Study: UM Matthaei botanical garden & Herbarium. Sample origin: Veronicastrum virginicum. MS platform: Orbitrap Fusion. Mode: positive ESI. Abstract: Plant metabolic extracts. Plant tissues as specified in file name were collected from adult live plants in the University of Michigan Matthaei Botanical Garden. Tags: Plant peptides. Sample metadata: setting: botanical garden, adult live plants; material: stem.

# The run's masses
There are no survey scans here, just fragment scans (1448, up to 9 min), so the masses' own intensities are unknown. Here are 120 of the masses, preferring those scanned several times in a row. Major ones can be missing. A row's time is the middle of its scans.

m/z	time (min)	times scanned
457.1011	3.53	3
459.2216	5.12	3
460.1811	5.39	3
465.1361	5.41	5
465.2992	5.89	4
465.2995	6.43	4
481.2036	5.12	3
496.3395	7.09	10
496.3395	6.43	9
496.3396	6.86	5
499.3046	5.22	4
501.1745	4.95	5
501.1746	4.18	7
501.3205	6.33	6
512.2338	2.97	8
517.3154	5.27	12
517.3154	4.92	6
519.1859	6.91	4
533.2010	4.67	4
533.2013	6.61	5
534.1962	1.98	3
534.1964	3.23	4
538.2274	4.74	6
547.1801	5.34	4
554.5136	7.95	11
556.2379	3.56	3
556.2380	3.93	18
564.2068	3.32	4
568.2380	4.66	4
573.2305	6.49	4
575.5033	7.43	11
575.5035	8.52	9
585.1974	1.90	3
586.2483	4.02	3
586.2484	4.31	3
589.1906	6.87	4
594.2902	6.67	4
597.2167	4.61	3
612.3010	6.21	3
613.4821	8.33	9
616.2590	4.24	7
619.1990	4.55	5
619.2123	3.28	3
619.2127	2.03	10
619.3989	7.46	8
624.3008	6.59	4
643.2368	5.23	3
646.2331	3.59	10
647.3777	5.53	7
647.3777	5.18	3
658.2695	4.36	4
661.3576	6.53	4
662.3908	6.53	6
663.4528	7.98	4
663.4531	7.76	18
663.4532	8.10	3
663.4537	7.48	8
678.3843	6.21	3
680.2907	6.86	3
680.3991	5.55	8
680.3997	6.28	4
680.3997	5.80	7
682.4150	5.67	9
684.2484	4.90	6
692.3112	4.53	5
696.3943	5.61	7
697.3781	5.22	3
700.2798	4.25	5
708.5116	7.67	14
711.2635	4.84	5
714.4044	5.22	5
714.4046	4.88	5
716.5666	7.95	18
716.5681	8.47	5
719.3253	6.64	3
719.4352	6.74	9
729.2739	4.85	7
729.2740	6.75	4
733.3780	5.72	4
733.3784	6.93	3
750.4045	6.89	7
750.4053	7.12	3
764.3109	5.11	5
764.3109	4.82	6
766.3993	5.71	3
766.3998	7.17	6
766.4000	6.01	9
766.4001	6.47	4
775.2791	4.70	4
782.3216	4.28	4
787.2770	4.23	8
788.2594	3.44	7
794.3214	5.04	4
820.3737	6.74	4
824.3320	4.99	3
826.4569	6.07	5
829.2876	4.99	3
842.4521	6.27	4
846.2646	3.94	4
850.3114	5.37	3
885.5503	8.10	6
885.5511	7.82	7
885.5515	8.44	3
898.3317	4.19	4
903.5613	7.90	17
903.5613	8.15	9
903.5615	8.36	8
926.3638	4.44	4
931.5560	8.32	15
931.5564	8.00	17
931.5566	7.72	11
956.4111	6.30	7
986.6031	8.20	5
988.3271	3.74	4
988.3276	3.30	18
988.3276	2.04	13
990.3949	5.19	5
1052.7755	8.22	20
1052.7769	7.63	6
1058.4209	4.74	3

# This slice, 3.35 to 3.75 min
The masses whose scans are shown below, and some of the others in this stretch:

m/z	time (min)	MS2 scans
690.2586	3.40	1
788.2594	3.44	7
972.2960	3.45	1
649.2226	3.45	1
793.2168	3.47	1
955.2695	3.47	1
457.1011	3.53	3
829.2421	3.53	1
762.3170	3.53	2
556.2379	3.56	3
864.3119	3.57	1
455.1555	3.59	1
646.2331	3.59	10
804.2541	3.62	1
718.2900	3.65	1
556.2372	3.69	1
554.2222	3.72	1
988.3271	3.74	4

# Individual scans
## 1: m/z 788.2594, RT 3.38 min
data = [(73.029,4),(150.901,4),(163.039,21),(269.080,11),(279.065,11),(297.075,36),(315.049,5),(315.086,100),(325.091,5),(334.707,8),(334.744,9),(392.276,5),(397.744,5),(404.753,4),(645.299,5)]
C34H46NO20+; most likely C34H42O20 as [M+NH4]+. No structure assigned. (p = 0.84).
Assigned peaks:
- 325.091 C15H17O8+
- 315.086 C17H15O6+
- 315.049 C16H11O7+
- 297.075 C17H13O5+
- 279.065 C17H11O4+
- 163.039 C9H7O3+

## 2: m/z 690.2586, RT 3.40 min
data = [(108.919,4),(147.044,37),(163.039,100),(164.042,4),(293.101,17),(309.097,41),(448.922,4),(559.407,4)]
Best ion formula, uncertain: C30H44NO17+. A better scan would help confirm this. (p = 0.72).
Assigned peaks:
- 309.097 C15H17O7+
- 293.101 C15H17O6+
- 163.039 C9H7O3+
- 147.044 C9H7O2+

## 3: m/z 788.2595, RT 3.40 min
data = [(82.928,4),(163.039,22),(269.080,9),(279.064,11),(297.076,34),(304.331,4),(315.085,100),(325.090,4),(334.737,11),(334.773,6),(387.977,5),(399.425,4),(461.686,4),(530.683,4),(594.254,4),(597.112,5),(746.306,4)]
C34H46NO20+; most likely C34H42O20 as [M+NH4]+. No structure assigned. (p = 0.83).
Assigned peaks:
- 597.112 C25H25O17+
- 315.085 C17H15O6+
- 297.076 C17H13O5+
- 279.064 C17H11O4+
- 269.080 C16H13O4+
- 163.039 C9H7O3+

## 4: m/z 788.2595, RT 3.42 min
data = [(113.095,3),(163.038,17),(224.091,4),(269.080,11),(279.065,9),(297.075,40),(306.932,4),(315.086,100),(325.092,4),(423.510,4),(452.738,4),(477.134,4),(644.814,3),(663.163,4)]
C34H46NO20+; most likely C34H42O20 as [M+NH4]+. No structure assigned. (p = 0.84).
Assigned peaks:
- 315.086 C17H15O6+
- 297.075 C17H13O5+
- 279.065 C17H11O4+
- 269.080 C16H13O4+
- 163.038 C9H7O3+

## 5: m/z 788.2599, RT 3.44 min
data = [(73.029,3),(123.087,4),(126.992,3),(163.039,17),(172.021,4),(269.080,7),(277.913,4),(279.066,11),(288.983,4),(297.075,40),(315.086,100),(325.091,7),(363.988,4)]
C34H46NO20+; most likely C34H42O20 as [M+NH4]+. No structure assigned. (p = 0.85).
Assigned peaks:
- 325.091 C15H17O8+
- 315.086 C17H15O6+
- 297.075 C17H13O5+
- 279.066 C17H11O4+
- 269.080 C16H13O4+
- 163.039 C9H7O3+

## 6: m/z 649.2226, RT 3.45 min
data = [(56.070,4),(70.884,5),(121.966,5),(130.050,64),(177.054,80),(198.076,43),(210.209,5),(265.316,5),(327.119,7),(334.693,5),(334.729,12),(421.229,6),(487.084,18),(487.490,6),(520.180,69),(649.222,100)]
Losses from the precursor: C5H7NO3 to 520.180. By mass alone: 130.050 C5H8NO3+. Ranked ion formulas (unconfirmed): C30H37N2O14+ 0.08.

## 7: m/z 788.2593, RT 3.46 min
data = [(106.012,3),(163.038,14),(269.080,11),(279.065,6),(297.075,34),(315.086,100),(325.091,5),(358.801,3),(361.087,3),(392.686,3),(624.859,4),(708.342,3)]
C34H46NO20+; most likely C34H42O20 as [M+NH4]+. No structure assigned. (p = 0.85).
Assigned peaks:
- 325.091 C15H17O8+
- 315.086 C17H15O6+
- 297.075 C17H13O5+
- 279.065 C17H11O4+
- 269.080 C16H13O4+

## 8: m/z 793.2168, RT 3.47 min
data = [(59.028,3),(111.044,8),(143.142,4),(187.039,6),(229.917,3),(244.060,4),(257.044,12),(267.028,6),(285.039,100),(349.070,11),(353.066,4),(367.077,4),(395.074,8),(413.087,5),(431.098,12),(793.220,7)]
Appears at about the same time as scan 1, and the two masses fit one molecule, C34H42O20, as [M+NH4]+ there and [M+Na]+ here. The ion is then C34H42NaO20+.
Assigned peaks:
- 793.220 C34H42NaO20+ precursor
- 353.066 C19H13O7+
- 285.039 C15H9O6+
- 257.044 C14H9O5+
- 187.039 C11H7O3+
- 111.044 C6H7O2+

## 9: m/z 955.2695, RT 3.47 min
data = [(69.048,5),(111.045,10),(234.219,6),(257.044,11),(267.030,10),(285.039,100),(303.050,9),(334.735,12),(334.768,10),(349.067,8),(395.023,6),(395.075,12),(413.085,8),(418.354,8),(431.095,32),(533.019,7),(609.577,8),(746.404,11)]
Tentatively COc1cc(-c2oc3cc(OC4OC(CO)C(O)C(O)C4O)cc(O)c3c(=O)c2OC2OC(COC3OC(C)C(O)C(O)C3O)C(O)C(OC3OC(C)C(O)C(O)C3O)C2O)ccc1O or a related isomer (C40H52O25, [M+Na]+). (p = 0.52). Likely class: Flavonoids. This ion alone may not settle the call.
Assigned peaks:
- 431.095 C19H20NaO10+
- 303.050 C15H11O7+
- 285.039 C15H9O6+
- 257.044 C14H9O5+
- 111.045 C6H7O2+

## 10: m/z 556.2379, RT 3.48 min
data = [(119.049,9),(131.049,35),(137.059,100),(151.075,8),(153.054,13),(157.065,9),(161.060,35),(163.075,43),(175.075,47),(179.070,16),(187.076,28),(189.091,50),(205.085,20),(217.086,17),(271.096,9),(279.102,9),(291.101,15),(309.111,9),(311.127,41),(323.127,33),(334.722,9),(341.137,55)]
Level 3: C26H34O12 | [M+NH4]+ | COc1cc(C(O)C2COC(c3ccc(OC4OC(CO)C(O)C(O)C4O)c(OC)c3)C2CO)ccc1O or isomer Alternative with the same formula: COc1ccc(C(OC2OC(CO)C(O)C(O)C2O)C(CO)Oc2ccc(C=CCO)cc2OC)cc1O. Compound class: Lignan glycosides.
Assigned peaks:
- 291.101 C19H15O3+
- 279.102 C18H15O3+
- 271.096 C16H15O4+
- 217.086 C13H13O3+
- 205.085 C12H13O3+
- 189.091 C12H13O2+
- 187.076 C12H11O2+
- 175.075 C11H11O2+
- 163.075 C10H11O2+
- 157.065 C11H9O+
- 153.054 C8H9O3+
- 137.059 C8H9O2+

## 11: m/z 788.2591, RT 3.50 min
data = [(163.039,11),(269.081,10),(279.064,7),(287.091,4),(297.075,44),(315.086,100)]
C34H46NO20+; most likely C34H42O20 as [M+NH4]+. No structure assigned. (p = 0.85).
Assigned peaks:
- 315.086 C17H15O6+
- 297.075 C17H13O5+
- 287.091 C16H15O5+
- 279.064 C17H11O4+
- 269.081 C16H13O4+
- 163.039 C9H7O3+

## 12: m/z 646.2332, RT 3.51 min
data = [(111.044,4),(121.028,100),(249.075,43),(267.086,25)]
C28H40NO16+; most likely C28H36O16 as [M+NH4]+. No structure assigned. (p = 0.86).
Assigned peaks:
- 267.086 C13H15O6+
- 249.075 C13H13O5+
- 121.028 C7H5O2+
- 111.044 C6H7O2+

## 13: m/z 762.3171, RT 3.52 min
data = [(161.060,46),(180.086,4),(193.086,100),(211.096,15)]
C34H52NO18+; most likely C34H48O18 as [M+NH4]+. No structure assigned. (p = 0.99).
Assigned peaks:
- 211.096 C11H15O4+
- 193.086 C11H13O3+
- 180.086 C6H14NO5+
- 161.060 C10H9O2+

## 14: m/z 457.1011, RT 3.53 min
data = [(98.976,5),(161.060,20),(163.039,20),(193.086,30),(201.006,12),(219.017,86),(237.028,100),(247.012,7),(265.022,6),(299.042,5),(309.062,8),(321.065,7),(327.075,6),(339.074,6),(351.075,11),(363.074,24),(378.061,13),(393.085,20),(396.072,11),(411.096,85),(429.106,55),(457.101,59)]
Likely metal adduct ion. (p = 0.77)

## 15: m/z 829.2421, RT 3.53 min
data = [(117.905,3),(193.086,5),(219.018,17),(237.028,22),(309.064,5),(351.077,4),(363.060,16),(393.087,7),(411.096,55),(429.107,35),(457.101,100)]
Best ion formula, uncertain: C36H45O22+. A better scan would help confirm this.

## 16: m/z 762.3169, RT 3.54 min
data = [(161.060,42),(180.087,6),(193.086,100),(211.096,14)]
C34H52NO18+; most likely C34H48O18 as [M+NH4]+. No structure assigned. (p = 0.98).
Assigned peaks:
- 211.096 C11H15O4+
- 193.086 C11H13O3+
- 180.087 C6H14NO5+
- 161.060 C10H9O2+

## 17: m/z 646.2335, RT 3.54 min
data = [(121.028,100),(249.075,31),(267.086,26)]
C28H40NO16+; most likely C28H36O16 as [M+NH4]+. No structure assigned. (p = 0.86).
Assigned peaks:
- 267.086 C13H15O6+
- 249.075 C13H13O5+
- 121.028 C7H5O2+

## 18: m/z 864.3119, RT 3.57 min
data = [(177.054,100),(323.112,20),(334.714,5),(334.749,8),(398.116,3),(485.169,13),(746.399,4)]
Best ion formula, uncertain: C37H54NO22+. (p = 0.73).
Assigned peaks:
- 485.169 C25H27NO9+•
- 323.112 C16H19O7+
- 177.054 C10H9O3+

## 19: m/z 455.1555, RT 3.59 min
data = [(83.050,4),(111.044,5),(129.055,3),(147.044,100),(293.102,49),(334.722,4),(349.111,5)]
Best ion formula, uncertain: C21H27O11+. (p = 0.86).
Structure candidates for C21H26O11 [M+H]+, most likely first:
- O=C(C=Cc1ccc(O)cc1)OC1C(O)C=CC(OC2OC(CO)C(O)C(O)C2O)C1O (in silico), p=13%
- other, p=87%
Assigned peaks:
- 293.102 C15H17O6+
- 147.044 C9H7O2+
- 111.044 C6H7O2+
- 83.050 C5H7O+

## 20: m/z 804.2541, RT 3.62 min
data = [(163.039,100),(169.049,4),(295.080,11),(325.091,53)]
Best ion formula, uncertain: C34H46NO21+. (p = 0.84).
Assigned peaks:
- 325.091 C15H17O8+
- 163.039 C9H7O3+

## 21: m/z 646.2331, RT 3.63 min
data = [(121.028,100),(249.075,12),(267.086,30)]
C28H40NO16+; most likely C28H36O16 as [M+NH4]+. No structure assigned. (p = 0.86).
Assigned peaks:
- 267.086 C13H15O6+
- 249.075 C13H13O5+
- 121.028 C7H5O2+

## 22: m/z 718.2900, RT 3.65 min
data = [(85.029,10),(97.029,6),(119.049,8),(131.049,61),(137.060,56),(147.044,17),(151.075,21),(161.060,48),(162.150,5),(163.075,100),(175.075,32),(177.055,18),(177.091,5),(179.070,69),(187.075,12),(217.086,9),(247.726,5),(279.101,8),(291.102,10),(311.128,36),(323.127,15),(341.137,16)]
C32H48NO17+; most likely C32H44O17 as [M+NH4]+. No structure assigned. (p = 0.96).
Structure candidates for C32H44O17 [M+NH4]+, most likely first:
- COc1cc(C=CCOC2OC(CO)C(O)C(O)C2O)ccc1OC(CO)C(O)c1ccc(OC2OC(CO)C(O)C(O)C2O)c(OC)c1, p=14%
- COc1cc(C=CCO)ccc1OC(CO)C(OC1OC(CO)C(O)C(O)C1O)c1ccc(OC2OC(CO)C(O)C(O)C2O)c(OC)c1 (in silico), p=3%
- other, p=83%
Assigned peaks:
- 323.127 C20H19O4+
- 311.128 C19H19O4+
- 291.102 C19H15O3+
- 279.101 C18H15O3+
- 217.086 C13H13O3+
- 187.075 C12H11O2+
- 179.070 C10H11O3+
- 177.091 C11H13O2+
- 177.055 C10H9O3+
- 175.075 C11H11O2+
- 163.075 C10H11O2+
- 162.150 C8H20NO2+
- 161.060 C10H9O2+
- 151.075 C9H11O2+
- 147.044 C9H7O2+
- 137.060 C8H9O2+
- 131.049 C9H7O+
- 119.049 C8H7O+
- 97.029 C5H5O2+
- 85.029 C4H5O2+

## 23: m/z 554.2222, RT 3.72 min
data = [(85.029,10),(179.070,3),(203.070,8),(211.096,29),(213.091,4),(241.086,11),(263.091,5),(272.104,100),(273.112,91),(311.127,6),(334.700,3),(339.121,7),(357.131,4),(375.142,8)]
Best ion formula, uncertain: C26H36NO12+. (p = 0.78).
Assigned peaks:
- 311.127 C19H19O4+
- 273.112 C16H17O4+
- 272.104 C16H16O4+•
- 263.091 C14H15O5+
- 241.086 C15H13O3+
- 211.096 C11H15O4+
- 203.070 C12H11O3+
- 85.029 C4H5O2+

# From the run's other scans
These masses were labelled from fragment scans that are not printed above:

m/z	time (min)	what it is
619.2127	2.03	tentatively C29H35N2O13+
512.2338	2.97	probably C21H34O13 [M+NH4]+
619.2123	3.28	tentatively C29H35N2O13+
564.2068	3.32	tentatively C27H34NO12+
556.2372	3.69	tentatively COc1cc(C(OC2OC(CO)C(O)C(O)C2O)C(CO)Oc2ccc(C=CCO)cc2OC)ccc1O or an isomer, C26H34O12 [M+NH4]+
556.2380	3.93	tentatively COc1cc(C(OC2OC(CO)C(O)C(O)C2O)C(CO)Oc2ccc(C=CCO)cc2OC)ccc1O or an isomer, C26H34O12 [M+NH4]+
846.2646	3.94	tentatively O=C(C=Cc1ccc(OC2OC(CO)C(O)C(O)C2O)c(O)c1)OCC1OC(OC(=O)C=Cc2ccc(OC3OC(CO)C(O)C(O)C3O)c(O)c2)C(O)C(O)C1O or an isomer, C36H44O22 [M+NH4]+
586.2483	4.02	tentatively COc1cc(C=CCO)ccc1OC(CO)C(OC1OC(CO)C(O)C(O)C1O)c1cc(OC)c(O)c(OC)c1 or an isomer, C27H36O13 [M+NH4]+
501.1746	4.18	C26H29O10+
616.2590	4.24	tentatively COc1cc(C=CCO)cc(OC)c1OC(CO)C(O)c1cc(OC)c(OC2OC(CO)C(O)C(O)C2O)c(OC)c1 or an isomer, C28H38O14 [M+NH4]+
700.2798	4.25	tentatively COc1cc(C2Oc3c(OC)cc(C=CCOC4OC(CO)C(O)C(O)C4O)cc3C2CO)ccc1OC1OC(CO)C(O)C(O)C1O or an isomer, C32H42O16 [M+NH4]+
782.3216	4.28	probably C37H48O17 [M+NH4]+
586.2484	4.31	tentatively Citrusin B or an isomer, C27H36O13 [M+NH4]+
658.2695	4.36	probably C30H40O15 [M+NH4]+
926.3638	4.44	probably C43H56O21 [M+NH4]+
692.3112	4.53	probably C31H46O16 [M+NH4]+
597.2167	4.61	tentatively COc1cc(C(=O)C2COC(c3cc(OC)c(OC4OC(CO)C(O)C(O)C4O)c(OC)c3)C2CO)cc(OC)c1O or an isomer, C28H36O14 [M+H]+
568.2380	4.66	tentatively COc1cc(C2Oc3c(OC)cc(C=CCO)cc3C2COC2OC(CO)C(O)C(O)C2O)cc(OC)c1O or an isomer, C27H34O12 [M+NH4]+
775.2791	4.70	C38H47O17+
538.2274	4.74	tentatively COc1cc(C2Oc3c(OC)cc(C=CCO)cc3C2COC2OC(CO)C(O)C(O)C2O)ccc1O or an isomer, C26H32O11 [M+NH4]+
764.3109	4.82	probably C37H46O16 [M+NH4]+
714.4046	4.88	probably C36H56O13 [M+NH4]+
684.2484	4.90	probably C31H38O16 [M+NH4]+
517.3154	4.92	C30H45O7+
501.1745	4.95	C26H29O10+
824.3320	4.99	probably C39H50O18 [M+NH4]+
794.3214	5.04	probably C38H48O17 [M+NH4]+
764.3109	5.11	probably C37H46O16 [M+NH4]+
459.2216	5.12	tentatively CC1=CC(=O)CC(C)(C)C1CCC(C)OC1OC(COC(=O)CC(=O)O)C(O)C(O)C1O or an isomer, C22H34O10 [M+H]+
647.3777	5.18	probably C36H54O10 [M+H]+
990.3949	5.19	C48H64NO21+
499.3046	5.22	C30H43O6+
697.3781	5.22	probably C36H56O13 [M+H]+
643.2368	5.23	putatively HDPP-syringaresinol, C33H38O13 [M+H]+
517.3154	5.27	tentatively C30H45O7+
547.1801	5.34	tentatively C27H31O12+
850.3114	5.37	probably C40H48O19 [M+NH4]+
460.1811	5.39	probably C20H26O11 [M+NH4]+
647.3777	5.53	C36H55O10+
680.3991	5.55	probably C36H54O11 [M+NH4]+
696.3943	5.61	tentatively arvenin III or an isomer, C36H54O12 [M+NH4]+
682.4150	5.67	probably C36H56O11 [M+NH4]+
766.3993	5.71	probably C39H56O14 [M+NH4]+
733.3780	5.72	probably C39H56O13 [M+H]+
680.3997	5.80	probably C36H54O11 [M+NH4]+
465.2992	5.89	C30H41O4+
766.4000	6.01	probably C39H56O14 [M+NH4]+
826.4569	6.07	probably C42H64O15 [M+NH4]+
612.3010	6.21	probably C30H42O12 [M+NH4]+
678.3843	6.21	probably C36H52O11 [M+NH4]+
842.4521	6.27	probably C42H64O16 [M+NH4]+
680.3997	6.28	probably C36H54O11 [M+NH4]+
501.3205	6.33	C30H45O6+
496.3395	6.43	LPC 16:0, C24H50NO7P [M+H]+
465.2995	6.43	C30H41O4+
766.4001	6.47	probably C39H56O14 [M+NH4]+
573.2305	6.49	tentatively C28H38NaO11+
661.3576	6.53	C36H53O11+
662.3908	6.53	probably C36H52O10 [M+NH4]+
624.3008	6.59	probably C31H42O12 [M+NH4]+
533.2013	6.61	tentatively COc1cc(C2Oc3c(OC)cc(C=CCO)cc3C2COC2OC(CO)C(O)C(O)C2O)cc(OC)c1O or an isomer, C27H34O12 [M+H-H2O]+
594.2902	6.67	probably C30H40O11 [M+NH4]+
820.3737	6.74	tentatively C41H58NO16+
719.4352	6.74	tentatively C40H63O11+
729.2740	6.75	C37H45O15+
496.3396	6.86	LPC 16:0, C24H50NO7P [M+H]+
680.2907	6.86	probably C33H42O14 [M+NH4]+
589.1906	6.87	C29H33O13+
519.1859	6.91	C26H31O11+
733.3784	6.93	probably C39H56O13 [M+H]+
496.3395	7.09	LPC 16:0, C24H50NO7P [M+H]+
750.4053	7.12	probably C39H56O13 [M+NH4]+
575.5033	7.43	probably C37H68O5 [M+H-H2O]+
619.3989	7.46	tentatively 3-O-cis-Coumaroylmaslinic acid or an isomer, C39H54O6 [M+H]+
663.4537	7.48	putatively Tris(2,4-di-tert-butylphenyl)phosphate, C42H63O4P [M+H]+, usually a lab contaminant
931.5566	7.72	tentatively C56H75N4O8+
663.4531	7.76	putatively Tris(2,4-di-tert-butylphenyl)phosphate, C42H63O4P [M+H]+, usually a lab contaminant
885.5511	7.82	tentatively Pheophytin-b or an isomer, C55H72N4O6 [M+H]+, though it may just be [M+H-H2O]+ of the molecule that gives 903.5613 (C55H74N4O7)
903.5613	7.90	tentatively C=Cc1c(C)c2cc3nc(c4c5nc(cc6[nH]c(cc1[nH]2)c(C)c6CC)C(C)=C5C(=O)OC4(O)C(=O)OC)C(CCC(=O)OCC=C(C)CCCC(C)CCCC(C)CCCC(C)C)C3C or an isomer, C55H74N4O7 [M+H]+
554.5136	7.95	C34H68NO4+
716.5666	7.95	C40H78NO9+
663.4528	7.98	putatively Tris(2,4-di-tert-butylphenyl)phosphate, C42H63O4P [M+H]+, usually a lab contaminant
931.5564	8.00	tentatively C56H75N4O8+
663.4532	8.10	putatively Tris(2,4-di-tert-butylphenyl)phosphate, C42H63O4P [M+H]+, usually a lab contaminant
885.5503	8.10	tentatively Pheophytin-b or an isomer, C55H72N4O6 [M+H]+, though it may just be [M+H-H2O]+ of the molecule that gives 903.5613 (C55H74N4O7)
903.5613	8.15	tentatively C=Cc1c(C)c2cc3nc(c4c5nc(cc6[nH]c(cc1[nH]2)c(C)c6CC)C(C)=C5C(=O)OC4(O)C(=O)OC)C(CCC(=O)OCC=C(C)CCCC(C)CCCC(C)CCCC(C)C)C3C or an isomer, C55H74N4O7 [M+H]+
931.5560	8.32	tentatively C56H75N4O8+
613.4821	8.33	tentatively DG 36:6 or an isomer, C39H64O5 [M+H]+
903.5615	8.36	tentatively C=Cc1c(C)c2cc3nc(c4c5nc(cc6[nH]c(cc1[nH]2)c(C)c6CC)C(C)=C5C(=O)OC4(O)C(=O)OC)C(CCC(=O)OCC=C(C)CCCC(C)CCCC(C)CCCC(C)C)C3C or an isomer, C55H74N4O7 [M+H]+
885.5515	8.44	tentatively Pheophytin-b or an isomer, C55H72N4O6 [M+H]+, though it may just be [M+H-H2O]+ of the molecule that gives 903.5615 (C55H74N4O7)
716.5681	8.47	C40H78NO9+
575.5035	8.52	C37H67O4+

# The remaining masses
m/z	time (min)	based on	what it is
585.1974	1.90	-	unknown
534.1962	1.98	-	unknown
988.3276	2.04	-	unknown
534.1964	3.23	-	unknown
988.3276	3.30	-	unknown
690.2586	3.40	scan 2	tentatively C30H44NO17+
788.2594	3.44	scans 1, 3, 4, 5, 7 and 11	probably C34H42O20 [M+NH4]+
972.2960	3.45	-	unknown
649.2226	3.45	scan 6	unknown
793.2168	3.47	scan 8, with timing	probably [M+Na]+ of the molecule that gives 788.2594 (C34H42O20)
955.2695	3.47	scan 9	tentatively COc1cc(-c2oc3cc(OC4OC(CO)C(O)C(O)C4O)cc(O)c3c(=O)c2OC2OC(COC3OC(C)C(O)C(O)C3O)C(O)C(OC3OC(C)C(O)C(O)C3O)C2O)ccc1O or an isomer, C40H52O25 [M+Na]+
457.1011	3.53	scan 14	probably a metal adduct ion
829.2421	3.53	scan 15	tentatively C36H45O22+
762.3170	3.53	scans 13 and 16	probably C34H48O18 [M+NH4]+
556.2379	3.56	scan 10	tentatively COc1cc(C(O)C2COC(c3ccc(OC4OC(CO)C(O)C(O)C4O)c(OC)c3)C2CO)ccc1O or an isomer, C26H34O12 [M+NH4]+
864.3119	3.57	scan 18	tentatively C37H54NO22+
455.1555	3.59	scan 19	tentatively C21H27O11+
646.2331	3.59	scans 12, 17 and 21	probably C28H36O16 [M+NH4]+
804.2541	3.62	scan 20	tentatively C34H46NO21+
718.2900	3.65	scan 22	probably C32H44O17 [M+NH4]+
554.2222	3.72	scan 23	tentatively C26H36NO12+
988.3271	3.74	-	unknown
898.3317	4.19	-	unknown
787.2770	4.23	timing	probably [M+Na]+ of the molecule that gives 782.3216 (C37H48O17)
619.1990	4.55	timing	probably [M+Na]+ of the molecule that gives 597.2167 (C28H36O14)
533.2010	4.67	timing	probably [M+H-H2O]+ of the molecule that gives 568.2380 (C27H34O12)
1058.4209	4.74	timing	probably [2M+NH4]+ of the molecule that gives 538.2274 (C26H32O11)
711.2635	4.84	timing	probably [M+H-2H2O]+ of the molecule that gives 764.3109 (C37H46O16)
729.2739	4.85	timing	probably [M+H-H2O]+ of the molecule that gives 764.3109 (C37H46O16)
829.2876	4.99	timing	probably [M+Na]+ of the molecule that gives 824.3320 (C39H50O18)
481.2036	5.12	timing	probably [M+Na]+ of the molecule that gives 459.2216 (C22H34O10)
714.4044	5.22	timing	probably [M+NH4]+ of the molecule that gives 697.3781 (C36H56O13)
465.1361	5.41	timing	probably [M+Na]+ of the molecule that gives 460.1811 (C20H26O11)
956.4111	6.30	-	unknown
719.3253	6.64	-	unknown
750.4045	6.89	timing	probably [M+NH4]+ of the molecule that gives 733.3784 (C39H56O13)
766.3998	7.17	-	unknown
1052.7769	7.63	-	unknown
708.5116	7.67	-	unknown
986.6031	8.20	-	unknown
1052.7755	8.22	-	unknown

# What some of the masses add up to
- At 3.44 min, 2 masses probably come from one molecule, C34H42O20: 788.2594 [M+NH4]+ and 793.2168 [M+Na]+.
- At 4.28 min, 2 masses probably come from one molecule, C37H48O17: 782.3216 [M+NH4]+ and 787.2770 [M+Na]+.
- At 4.61 min, 2 masses probably come from one molecule, tentatively COc1cc(C(=O)C2COC(c3cc(OC)c(OC4OC(CO)C(O)C(O)C4O)c(OC)c3)C2CO)cc(OC)c1O or an isomer (C28H36O14): 597.2167 [M+H]+ and 619.1990 [M+Na]+.
- At 4.66 min, 2 masses probably come from one molecule, tentatively COc1cc(C2Oc3c(OC)cc(C=CCO)cc3C2COC2OC(CO)C(O)C(O)C2O)cc(OC)c1O or an isomer (C27H34O12): 568.2380 [M+NH4]+ and 533.2010 [M+H-H2O]+.
- At 4.74 min, 2 masses probably come from one molecule, tentatively COc1cc(C2Oc3c(OC)cc(C=CCO)cc3C2COC2OC(CO)C(O)C(O)C2O)ccc1O or an isomer (C26H32O11): 538.2274 [M+NH4]+ and 1058.4209 [2M+NH4]+.
- At 4.82 min, 3 masses probably come from one molecule, C37H46O16: 764.3109 [M+NH4]+, 729.2739 [M+H-H2O]+ and 711.2635 [M+H-2H2O]+.
- At 4.99 min, 2 masses probably come from one molecule, C39H50O18: 824.3320 [M+NH4]+ and 829.2876 [M+Na]+.
- At 5.12 min, 2 masses probably come from one molecule, tentatively CC1=CC(=O)CC(C)(C)C1CCC(C)OC1OC(COC(=O)CC(=O)O)C(O)C(O)C1O or an isomer (C22H34O10): 459.2216 [M+H]+ and 481.2036 [M+Na]+.
- At 5.22 min, 2 masses probably come from one molecule, C36H56O13: 697.3781 [M+H]+ and 714.4044 [M+NH4]+.
- At 5.39 min, 2 masses probably come from one molecule, C20H26O11: 460.1811 [M+NH4]+ and 465.1361 [M+Na]+.
- At 6.93 min, 2 masses probably come from one molecule, C39H56O13: 733.3784 [M+H]+ and 750.4045 [M+NH4]+.